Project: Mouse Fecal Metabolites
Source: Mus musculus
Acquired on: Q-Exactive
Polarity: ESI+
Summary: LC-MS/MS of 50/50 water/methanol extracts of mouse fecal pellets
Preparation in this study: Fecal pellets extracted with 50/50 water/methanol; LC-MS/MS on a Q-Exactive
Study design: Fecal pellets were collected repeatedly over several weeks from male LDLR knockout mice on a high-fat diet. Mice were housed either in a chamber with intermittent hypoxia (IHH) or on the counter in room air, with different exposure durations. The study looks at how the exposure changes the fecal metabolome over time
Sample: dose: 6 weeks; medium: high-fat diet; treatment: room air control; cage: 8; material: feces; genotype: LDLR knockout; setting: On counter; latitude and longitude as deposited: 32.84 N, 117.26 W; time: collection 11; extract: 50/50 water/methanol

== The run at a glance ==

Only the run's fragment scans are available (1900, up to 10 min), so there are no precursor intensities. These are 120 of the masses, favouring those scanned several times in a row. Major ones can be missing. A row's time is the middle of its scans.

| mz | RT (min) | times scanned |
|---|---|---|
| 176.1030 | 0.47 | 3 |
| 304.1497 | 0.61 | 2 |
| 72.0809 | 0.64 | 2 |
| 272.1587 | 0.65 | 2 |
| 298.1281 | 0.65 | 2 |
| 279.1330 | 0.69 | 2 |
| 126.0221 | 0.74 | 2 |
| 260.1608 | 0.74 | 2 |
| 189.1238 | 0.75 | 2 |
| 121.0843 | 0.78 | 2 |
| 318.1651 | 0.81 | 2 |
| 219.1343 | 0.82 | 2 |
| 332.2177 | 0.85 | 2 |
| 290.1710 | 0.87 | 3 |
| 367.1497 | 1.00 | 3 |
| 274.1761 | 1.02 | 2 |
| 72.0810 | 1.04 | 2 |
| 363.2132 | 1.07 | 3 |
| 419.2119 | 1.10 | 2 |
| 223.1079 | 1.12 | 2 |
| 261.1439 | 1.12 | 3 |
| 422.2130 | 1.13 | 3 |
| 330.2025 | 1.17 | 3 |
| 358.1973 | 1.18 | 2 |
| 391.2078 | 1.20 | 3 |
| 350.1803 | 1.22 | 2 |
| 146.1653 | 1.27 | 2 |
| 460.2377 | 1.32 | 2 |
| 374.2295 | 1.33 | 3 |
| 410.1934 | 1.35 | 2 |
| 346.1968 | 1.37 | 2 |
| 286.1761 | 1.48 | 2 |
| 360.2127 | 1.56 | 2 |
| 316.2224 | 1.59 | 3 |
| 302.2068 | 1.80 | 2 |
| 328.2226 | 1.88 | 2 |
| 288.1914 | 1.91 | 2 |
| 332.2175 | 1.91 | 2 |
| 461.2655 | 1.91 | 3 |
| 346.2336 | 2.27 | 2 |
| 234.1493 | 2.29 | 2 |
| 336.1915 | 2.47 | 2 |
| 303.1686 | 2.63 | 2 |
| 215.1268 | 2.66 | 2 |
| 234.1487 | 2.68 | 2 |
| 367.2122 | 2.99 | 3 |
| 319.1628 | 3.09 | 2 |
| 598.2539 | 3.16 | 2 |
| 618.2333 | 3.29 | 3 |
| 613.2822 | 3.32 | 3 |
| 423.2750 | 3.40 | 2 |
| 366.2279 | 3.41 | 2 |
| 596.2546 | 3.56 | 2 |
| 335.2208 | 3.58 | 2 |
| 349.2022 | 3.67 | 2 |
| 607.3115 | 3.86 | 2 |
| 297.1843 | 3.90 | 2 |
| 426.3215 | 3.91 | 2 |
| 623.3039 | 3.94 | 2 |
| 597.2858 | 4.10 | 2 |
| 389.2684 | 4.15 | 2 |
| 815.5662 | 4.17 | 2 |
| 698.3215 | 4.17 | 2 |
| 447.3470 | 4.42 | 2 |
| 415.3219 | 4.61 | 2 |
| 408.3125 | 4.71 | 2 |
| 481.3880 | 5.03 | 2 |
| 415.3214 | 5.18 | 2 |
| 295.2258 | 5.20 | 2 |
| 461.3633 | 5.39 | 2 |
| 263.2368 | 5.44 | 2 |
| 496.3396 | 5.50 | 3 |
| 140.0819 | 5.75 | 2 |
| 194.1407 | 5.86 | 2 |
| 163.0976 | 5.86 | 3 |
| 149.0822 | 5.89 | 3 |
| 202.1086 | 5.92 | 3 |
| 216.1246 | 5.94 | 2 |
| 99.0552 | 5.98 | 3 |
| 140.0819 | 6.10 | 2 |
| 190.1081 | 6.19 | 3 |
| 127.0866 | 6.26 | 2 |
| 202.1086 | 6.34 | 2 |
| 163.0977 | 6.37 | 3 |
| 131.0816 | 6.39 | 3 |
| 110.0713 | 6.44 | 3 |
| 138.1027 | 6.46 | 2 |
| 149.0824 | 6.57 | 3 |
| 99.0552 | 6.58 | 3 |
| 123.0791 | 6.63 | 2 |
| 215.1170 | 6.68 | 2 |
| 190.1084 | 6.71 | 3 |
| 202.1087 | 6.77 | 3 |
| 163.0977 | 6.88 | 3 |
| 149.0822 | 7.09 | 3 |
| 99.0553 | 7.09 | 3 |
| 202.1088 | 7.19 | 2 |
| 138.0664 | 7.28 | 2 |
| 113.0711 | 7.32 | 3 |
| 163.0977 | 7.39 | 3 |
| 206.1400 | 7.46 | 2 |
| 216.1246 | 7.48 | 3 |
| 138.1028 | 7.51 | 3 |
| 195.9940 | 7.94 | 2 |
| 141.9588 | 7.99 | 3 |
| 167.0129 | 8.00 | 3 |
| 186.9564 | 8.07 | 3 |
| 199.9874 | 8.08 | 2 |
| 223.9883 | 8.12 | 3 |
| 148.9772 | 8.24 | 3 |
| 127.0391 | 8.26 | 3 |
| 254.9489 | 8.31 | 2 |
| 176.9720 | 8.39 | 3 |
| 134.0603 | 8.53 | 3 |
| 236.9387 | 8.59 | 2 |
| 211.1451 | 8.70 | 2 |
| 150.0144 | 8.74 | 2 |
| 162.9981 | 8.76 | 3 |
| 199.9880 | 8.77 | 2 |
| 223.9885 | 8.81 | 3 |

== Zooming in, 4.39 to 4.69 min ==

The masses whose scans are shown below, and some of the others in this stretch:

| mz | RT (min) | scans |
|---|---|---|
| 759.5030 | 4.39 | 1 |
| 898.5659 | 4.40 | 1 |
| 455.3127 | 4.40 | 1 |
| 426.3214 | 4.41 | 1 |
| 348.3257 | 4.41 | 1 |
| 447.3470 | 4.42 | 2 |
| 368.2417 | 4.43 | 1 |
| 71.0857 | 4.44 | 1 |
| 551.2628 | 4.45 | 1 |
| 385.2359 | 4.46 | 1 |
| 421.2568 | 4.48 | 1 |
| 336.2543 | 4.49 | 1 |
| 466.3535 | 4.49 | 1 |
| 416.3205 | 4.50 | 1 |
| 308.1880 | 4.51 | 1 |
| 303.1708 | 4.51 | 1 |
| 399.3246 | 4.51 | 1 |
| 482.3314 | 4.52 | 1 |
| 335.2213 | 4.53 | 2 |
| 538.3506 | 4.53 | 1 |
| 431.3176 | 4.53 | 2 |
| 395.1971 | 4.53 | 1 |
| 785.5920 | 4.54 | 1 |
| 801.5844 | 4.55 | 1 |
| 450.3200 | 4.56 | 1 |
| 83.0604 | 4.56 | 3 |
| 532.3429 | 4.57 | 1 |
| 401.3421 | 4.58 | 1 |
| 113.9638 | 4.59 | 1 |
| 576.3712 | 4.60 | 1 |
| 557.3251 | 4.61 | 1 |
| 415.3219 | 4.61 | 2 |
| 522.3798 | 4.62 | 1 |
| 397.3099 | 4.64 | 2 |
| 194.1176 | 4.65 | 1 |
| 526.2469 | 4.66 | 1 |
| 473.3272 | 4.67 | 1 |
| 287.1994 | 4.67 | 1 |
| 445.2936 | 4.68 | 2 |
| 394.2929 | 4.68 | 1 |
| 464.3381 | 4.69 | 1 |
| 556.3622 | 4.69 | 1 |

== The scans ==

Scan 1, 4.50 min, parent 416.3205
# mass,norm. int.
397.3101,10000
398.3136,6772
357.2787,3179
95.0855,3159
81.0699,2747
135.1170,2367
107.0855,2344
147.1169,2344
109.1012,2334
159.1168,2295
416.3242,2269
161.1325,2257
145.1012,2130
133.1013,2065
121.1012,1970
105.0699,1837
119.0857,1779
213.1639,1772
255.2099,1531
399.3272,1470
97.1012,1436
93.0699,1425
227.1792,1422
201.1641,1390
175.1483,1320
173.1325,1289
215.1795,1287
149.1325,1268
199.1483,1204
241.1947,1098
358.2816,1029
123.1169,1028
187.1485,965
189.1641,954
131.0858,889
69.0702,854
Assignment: Likely formula C27H46O5 ([M+H-2H2O]+, ion C27H43O3+). Confidence 0.81. Class: Steroids and steroid derivatives. The selected precursor is its M+1 isotope peak.

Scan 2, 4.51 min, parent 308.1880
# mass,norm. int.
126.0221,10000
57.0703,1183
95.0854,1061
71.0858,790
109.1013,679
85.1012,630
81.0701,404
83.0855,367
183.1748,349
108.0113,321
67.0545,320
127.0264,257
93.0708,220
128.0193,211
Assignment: Likely formula C14H29NO4S ([M+H]+, ion C14H30NO4S+). Confidence 0.99. Class: Fatty Acyls.
Candidates for C14H29NO4S [M+H]+, with the chance of each:
Tau-C12:0, CCCCCCCCCCCC(=O)NCCS(=O)(=O)O, p=0.20
none of these, p=0.80
Annotated peaks:
126.0221 C2H8NO3S+
109.1013 C8H13+
95.0854 C7H11+
85.1012 C6H13+
81.0701 C6H9+
71.0858 C5H11+
57.0703 C4H9+

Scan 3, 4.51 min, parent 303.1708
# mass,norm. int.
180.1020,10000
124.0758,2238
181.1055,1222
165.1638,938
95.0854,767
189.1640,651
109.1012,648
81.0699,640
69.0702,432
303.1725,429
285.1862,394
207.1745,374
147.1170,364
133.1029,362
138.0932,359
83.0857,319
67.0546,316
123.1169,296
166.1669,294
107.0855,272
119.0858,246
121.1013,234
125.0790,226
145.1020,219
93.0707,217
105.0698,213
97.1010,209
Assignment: Tentative composition C17H23N2O3+. Confidence 0.53.
Annotated peaks:
303.1725 precursor
189.1640 C14H21+
180.1020 C10H14NO2+
124.0758 C7H10NO+
109.1012 C8H13+
95.0854 C7H11+
81.0699 C6H9+
69.0702 C5H9+

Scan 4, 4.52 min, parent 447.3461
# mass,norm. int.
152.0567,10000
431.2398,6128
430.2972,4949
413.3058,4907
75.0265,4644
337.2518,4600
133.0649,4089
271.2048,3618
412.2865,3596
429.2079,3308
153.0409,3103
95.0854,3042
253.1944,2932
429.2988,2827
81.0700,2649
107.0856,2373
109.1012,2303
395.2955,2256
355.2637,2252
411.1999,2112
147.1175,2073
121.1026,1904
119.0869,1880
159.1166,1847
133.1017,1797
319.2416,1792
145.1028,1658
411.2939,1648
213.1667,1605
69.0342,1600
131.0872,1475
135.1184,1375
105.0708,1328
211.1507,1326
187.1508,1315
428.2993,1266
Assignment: Tentative composition C28H47O4+. A better scan would help confirm this. Some main peaks are unassigned, so the spectrum may be mixed.

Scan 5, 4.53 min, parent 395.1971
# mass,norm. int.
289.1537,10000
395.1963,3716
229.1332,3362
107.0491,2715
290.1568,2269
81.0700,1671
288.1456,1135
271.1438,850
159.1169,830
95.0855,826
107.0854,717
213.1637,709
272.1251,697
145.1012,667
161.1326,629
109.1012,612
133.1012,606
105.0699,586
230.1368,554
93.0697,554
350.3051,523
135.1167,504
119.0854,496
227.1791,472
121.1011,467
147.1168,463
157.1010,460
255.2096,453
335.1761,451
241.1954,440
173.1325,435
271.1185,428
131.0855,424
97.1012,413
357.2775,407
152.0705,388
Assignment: Likely formula C23H26N2O4 ([M+H]+, ion C23H27N2O4+). Confidence 0.89.
Annotated peaks:
395.1963 precursor
335.1761 C21H23N2O2+
289.1537 C16H21N2O3+
288.1456 C16H20N2O3+•
271.1438 C16H19N2O2+
229.1332 C14H17N2O+
227.1791 C17H23+
213.1637 C16H21+
173.1325 C13H17+
161.1326 C12H17+
159.1169 C12H15+
157.1010 C12H13+
147.1168 C11H15+
145.1012 C11H13+
135.1167 C10H15+
133.1012 C10H13+
131.0855 C10H11+
121.1011 C9H13+
119.0854 C9H11+
109.1012 C8H13+
107.0854 C8H11+
107.0491 C7H7O+
105.0699 C8H9+
97.1012 C7H13+
95.0855 C7H11+
93.0697 C7H9+
81.0700 C6H9+

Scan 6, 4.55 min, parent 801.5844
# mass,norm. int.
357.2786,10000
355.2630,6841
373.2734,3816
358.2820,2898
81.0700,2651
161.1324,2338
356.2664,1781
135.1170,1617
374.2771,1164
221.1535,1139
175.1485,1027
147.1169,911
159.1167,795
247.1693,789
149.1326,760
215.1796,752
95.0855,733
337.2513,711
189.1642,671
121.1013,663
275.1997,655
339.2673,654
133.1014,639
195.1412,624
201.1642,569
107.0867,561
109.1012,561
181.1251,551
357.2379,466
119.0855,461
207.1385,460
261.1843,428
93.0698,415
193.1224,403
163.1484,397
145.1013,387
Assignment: Low-mass fragments fit 161.1324 C12H17+, 159.1167 C12H15+, 149.1326 C11H17+, 147.1169 C11H15+, 135.1170 C10H15+, 133.1014 C10H13+, 121.1013 C9H13+, 109.1012 C8H13+, 107.0867 C8H11+, 95.0855 C7H11+, 81.0700 C6H9+. No confident formula. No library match.

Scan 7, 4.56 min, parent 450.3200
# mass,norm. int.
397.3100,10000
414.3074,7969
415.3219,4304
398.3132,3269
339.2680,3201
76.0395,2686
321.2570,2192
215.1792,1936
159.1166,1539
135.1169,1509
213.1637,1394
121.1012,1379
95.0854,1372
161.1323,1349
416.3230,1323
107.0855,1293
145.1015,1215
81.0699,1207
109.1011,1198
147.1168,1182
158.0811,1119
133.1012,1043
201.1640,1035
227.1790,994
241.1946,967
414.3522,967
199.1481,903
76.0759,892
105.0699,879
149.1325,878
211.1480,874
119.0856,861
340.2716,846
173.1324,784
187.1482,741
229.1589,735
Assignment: Ion formula C26H44NO5+; adduct and structure open. Confidence 0.98. Class: Steroids and steroid derivatives. A better scan would help confirm this.
Annotated peaks:
339.2680 C24H35O+
321.2570 C24H33+
241.1946 C18H25+
229.1589 C16H21O+
227.1790 C17H23+
215.1792 C16H23+
213.1637 C16H21+
211.1480 C16H19+
201.1640 C15H21+
199.1481 C15H19+
187.1482 C14H19+
173.1324 C13H17+
161.1323 C12H17+
159.1166 C12H15+
158.0811 C7H12NO3+
149.1325 C11H17+
147.1168 C11H15+
145.1015 C11H13+
135.1169 C10H15+
133.1012 C10H13+
121.1012 C9H13+
119.0856 C9H11+
109.1011 C8H13+
107.0855 C8H11+
105.0699 C8H9+
95.0854 C7H11+
81.0699 C6H9+
76.0759 C3H10NO+
76.0395 C2H6NO2+

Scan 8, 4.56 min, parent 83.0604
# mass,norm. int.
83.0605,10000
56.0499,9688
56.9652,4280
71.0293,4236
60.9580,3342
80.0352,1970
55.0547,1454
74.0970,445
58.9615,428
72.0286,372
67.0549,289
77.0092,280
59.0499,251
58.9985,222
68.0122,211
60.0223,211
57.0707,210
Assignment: Ion formula C4H7N2+; adduct and structure open. A better scan would help confirm this.

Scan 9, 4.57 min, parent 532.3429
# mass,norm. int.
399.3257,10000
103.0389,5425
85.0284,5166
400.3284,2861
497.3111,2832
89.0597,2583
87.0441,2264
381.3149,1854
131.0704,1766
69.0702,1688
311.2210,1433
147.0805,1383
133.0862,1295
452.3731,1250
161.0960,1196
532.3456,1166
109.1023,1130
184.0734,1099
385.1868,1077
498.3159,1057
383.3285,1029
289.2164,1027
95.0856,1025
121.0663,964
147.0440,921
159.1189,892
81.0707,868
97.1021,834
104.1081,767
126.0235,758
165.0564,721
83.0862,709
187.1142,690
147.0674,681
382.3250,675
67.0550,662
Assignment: Tentative composition C29H51NNaO4S+. This ion alone may not settle the call. Confidence 0.55.
Annotated peaks:
532.3456 precursor
289.2164 C19H29O2+
187.1142 C10H19OS+
161.0960 C11H13O+
147.0805 C10H11O+
147.0440 C9H7O2+
131.0704 C6H11O3+
109.1023 C8H13+
104.1081 C5H14NO+
103.0389 C4H7O3+
97.1021 C7H13+
95.0856 C7H11+
87.0441 C4H7O2+
85.0284 C4H5O2+
83.0862 C6H11+
81.0707 C6H9+
69.0702 C5H9+
67.0550 C5H7+

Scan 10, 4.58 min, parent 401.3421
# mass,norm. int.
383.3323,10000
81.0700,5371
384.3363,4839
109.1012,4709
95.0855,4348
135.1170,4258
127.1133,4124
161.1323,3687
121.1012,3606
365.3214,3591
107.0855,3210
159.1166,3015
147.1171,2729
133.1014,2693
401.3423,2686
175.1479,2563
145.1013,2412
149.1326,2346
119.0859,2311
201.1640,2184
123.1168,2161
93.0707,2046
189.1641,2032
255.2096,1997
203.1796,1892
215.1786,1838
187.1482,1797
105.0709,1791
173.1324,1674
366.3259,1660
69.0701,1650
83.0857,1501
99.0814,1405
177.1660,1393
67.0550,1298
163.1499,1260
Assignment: Ion formula C27H45O2+; adduct and structure open. A better scan would help confirm this. Confidence 0.98.
Annotated peaks:
401.3423 precursor
383.3323 C27H43O+
365.3214 C27H41+
255.2096 C19H27+
215.1786 C16H23+
203.1796 C15H23+
201.1640 C15H21+
189.1641 C14H21+
187.1482 C14H19+
175.1479 C13H19+
173.1324 C13H17+
161.1323 C12H17+
159.1166 C12H15+
149.1326 C11H17+
147.1171 C11H15+
145.1013 C11H13+
135.1170 C10H15+
133.1014 C10H13+
123.1168 C9H15+
121.1012 C9H13+
119.0859 C9H11+
109.1012 C8H13+
107.0855 C8H11+
105.0709 C8H9+
99.0814 C6H11O+
95.0855 C7H11+
93.0707 C7H9+
83.0857 C6H11+
81.0700 C6H9+
69.0701 C5H9+
67.0550 C5H7+

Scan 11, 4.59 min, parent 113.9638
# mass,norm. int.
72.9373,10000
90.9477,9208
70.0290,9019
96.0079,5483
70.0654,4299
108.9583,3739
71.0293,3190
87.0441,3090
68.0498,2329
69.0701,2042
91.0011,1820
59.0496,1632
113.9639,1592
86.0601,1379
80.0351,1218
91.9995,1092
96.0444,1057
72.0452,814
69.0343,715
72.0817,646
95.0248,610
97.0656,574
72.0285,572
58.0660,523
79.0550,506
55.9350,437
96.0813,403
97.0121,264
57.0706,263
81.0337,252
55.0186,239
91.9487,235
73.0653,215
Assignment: Reads as iron adduct ion (FeC2H4NO+). Confidence 0.97.

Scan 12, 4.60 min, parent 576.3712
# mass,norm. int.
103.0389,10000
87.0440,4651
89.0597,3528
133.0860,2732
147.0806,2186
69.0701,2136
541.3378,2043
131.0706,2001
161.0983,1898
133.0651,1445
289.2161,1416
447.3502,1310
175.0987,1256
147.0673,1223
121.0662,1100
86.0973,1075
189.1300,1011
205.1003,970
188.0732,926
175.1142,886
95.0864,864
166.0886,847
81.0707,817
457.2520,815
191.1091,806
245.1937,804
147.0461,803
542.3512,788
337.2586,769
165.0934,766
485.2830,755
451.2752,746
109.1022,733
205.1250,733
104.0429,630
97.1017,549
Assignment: Likely formula C29H50O10 ([M+NH4]+, ion C29H54NO10+). Confidence 0.90.
Annotated peaks:
541.3378 C29H49O9+
447.3502 C28H47O4+
337.2586 C17H37O6+
289.2161 C19H29O2+
205.1003 C16H13+
175.0987 C11H13NO+•
147.0806 C10H11O+
133.0860 C6H13O3+
133.0651 C9H9O+
131.0706 C6H11O3+
109.1022 C8H13+
103.0389 C4H7O3+
97.1017 C7H13+
95.0864 C7H11+
89.0597 C4H9O2+
87.0440 C4H7O2+
81.0707 C6H9+
69.0701 C5H9+

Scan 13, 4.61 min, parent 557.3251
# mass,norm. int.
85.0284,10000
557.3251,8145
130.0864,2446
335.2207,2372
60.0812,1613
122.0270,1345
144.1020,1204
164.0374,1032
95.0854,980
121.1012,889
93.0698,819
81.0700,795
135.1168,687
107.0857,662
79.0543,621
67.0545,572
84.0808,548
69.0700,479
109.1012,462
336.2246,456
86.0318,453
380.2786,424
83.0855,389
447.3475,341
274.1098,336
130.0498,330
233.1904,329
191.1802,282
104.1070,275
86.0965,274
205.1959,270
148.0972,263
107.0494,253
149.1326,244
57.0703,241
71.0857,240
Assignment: Low-mass fragments fit 135.1168 C10H15+, 121.1012 C9H13+, 107.0857 C8H11+, 95.0854 C7H11+, 93.0698 C7H9+, 85.0284 C4H5O2+, 84.0808 C5H10N+, 81.0700 C6H9+, 79.0543 C6H7+, 67.0545 C5H7+, 60.0812 C3H10N+. Commonly read as 85.0284 (the acylcarnitine marker), though other structures fit. No confident formula. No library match.

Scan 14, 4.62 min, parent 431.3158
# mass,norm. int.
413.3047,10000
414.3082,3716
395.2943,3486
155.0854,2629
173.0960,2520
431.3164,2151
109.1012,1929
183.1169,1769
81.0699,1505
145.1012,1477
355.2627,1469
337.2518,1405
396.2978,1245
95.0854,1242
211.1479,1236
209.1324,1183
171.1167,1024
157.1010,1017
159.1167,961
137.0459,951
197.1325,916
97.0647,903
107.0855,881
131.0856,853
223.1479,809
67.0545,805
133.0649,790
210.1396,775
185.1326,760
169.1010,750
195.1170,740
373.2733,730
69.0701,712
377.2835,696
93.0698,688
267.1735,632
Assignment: Ion formula C27H43O4+; adduct and structure open. A better scan would help confirm this. Confidence 0.96.
Annotated peaks:
431.3164 precursor
413.3047 C27H41O3+
395.2943 C27H39O2+
377.2835 C27H37O+
373.2733 C24H37O3+
355.2627 C24H35O2+
337.2518 C24H33O+
223.1479 C17H19+
211.1479 C16H19+
209.1324 C16H17+
197.1325 C15H17+
195.1170 C15H15+
185.1326 C14H17+
183.1169 C14H15+
173.0960 C12H13O+
171.1167 C13H15+
169.1010 C13H13+
159.1167 C12H15+
157.1010 C12H13+
155.0854 C12H11+
145.1012 C11H13+
133.0649 C9H9O+
131.0856 C10H11+
109.1012 C8H13+
107.0855 C8H11+
97.0647 C6H9O+
95.0854 C7H11+
93.0698 C7H9+
81.0699 C6H9+
69.0701 C5H9+
67.0545 C5H7+

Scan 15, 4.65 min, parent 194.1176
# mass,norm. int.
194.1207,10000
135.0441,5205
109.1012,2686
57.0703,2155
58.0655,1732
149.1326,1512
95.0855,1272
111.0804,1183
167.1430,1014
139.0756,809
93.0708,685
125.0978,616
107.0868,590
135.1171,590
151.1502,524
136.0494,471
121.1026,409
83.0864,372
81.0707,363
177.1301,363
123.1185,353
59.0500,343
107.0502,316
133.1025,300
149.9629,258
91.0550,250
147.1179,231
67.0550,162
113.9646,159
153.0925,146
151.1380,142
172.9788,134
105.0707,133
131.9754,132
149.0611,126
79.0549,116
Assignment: Neutral losses: C3H9N to 135.0441. Low-mass fragments fit 135.1171 C10H15+, 109.1012 C8H13+, 107.0868 C8H11+, 107.0502 C7H7O+, 95.0855 C7H11+, 93.0708 C7H9+, 83.0864 C6H11+, 81.0707 C6H9+, 59.0500 C3H7O+, 58.0655 C3H8N+, 57.0703 C4H9+. Tentative formulas, best first: C11H16NO2+ 0.39. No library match.

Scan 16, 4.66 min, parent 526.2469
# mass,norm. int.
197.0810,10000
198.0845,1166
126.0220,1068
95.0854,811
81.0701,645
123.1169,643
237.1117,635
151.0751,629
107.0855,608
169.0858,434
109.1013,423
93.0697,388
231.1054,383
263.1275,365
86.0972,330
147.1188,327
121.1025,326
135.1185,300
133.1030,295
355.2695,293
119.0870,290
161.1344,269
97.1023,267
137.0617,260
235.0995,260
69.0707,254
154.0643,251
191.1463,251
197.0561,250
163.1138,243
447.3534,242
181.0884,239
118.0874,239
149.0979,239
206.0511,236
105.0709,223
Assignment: Low-mass fragments fit 123.1169 C9H15+, 107.0855 C8H11+, 95.0854 C7H11+, 81.0701 C6H9+. No confident formula. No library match.

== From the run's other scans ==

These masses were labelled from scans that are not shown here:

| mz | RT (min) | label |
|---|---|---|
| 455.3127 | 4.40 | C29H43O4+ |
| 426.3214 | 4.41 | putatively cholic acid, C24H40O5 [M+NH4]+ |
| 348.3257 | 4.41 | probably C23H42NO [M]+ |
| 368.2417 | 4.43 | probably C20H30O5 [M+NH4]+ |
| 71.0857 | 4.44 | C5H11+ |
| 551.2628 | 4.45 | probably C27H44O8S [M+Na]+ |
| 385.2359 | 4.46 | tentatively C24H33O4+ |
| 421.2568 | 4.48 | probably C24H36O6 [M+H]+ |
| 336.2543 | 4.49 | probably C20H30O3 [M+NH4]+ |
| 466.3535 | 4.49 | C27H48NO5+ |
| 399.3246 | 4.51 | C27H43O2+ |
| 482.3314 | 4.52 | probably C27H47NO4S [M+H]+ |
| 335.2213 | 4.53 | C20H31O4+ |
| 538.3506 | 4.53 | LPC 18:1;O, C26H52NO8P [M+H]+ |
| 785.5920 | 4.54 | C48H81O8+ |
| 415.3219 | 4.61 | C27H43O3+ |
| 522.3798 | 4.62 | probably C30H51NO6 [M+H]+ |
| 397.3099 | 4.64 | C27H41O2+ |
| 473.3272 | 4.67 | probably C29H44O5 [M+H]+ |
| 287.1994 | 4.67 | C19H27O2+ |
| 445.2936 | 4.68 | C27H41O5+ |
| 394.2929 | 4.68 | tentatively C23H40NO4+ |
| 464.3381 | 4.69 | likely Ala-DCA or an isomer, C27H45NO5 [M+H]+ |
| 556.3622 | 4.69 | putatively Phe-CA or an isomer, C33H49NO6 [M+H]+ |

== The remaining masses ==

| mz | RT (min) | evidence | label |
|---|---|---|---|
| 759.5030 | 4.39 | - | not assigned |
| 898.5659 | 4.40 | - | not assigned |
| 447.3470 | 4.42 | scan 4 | tentatively C28H47O4+ (the spectrum may be mixed) |
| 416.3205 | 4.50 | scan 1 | perhaps an isotope peak of C27H43O3+ |
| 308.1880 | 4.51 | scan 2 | probably C14H29NO4S [M+H]+ |
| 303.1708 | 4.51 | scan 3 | tentatively C17H23N2O3+ |
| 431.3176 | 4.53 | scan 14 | probably C27H43O4+ |
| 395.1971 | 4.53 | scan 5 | probably C23H26N2O4 [M+H]+ |
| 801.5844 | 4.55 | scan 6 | not assigned |
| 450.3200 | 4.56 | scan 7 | probably C26H44NO5+ |
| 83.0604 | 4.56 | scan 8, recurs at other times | probably C4H7N2+ (perhaps background, or a peak's tail) |
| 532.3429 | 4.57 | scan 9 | tentatively C29H51NNaO4S+ |
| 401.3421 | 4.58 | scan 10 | probably C27H45O2+ |
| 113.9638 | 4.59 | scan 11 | probably an iron adduct ion |
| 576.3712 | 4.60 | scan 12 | probably C29H50O10 [M+NH4]+ |
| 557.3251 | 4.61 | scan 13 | not assigned |
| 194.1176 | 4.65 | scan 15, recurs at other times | not assigned (perhaps background, or a peak's tail) |
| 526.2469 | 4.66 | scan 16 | not assigned |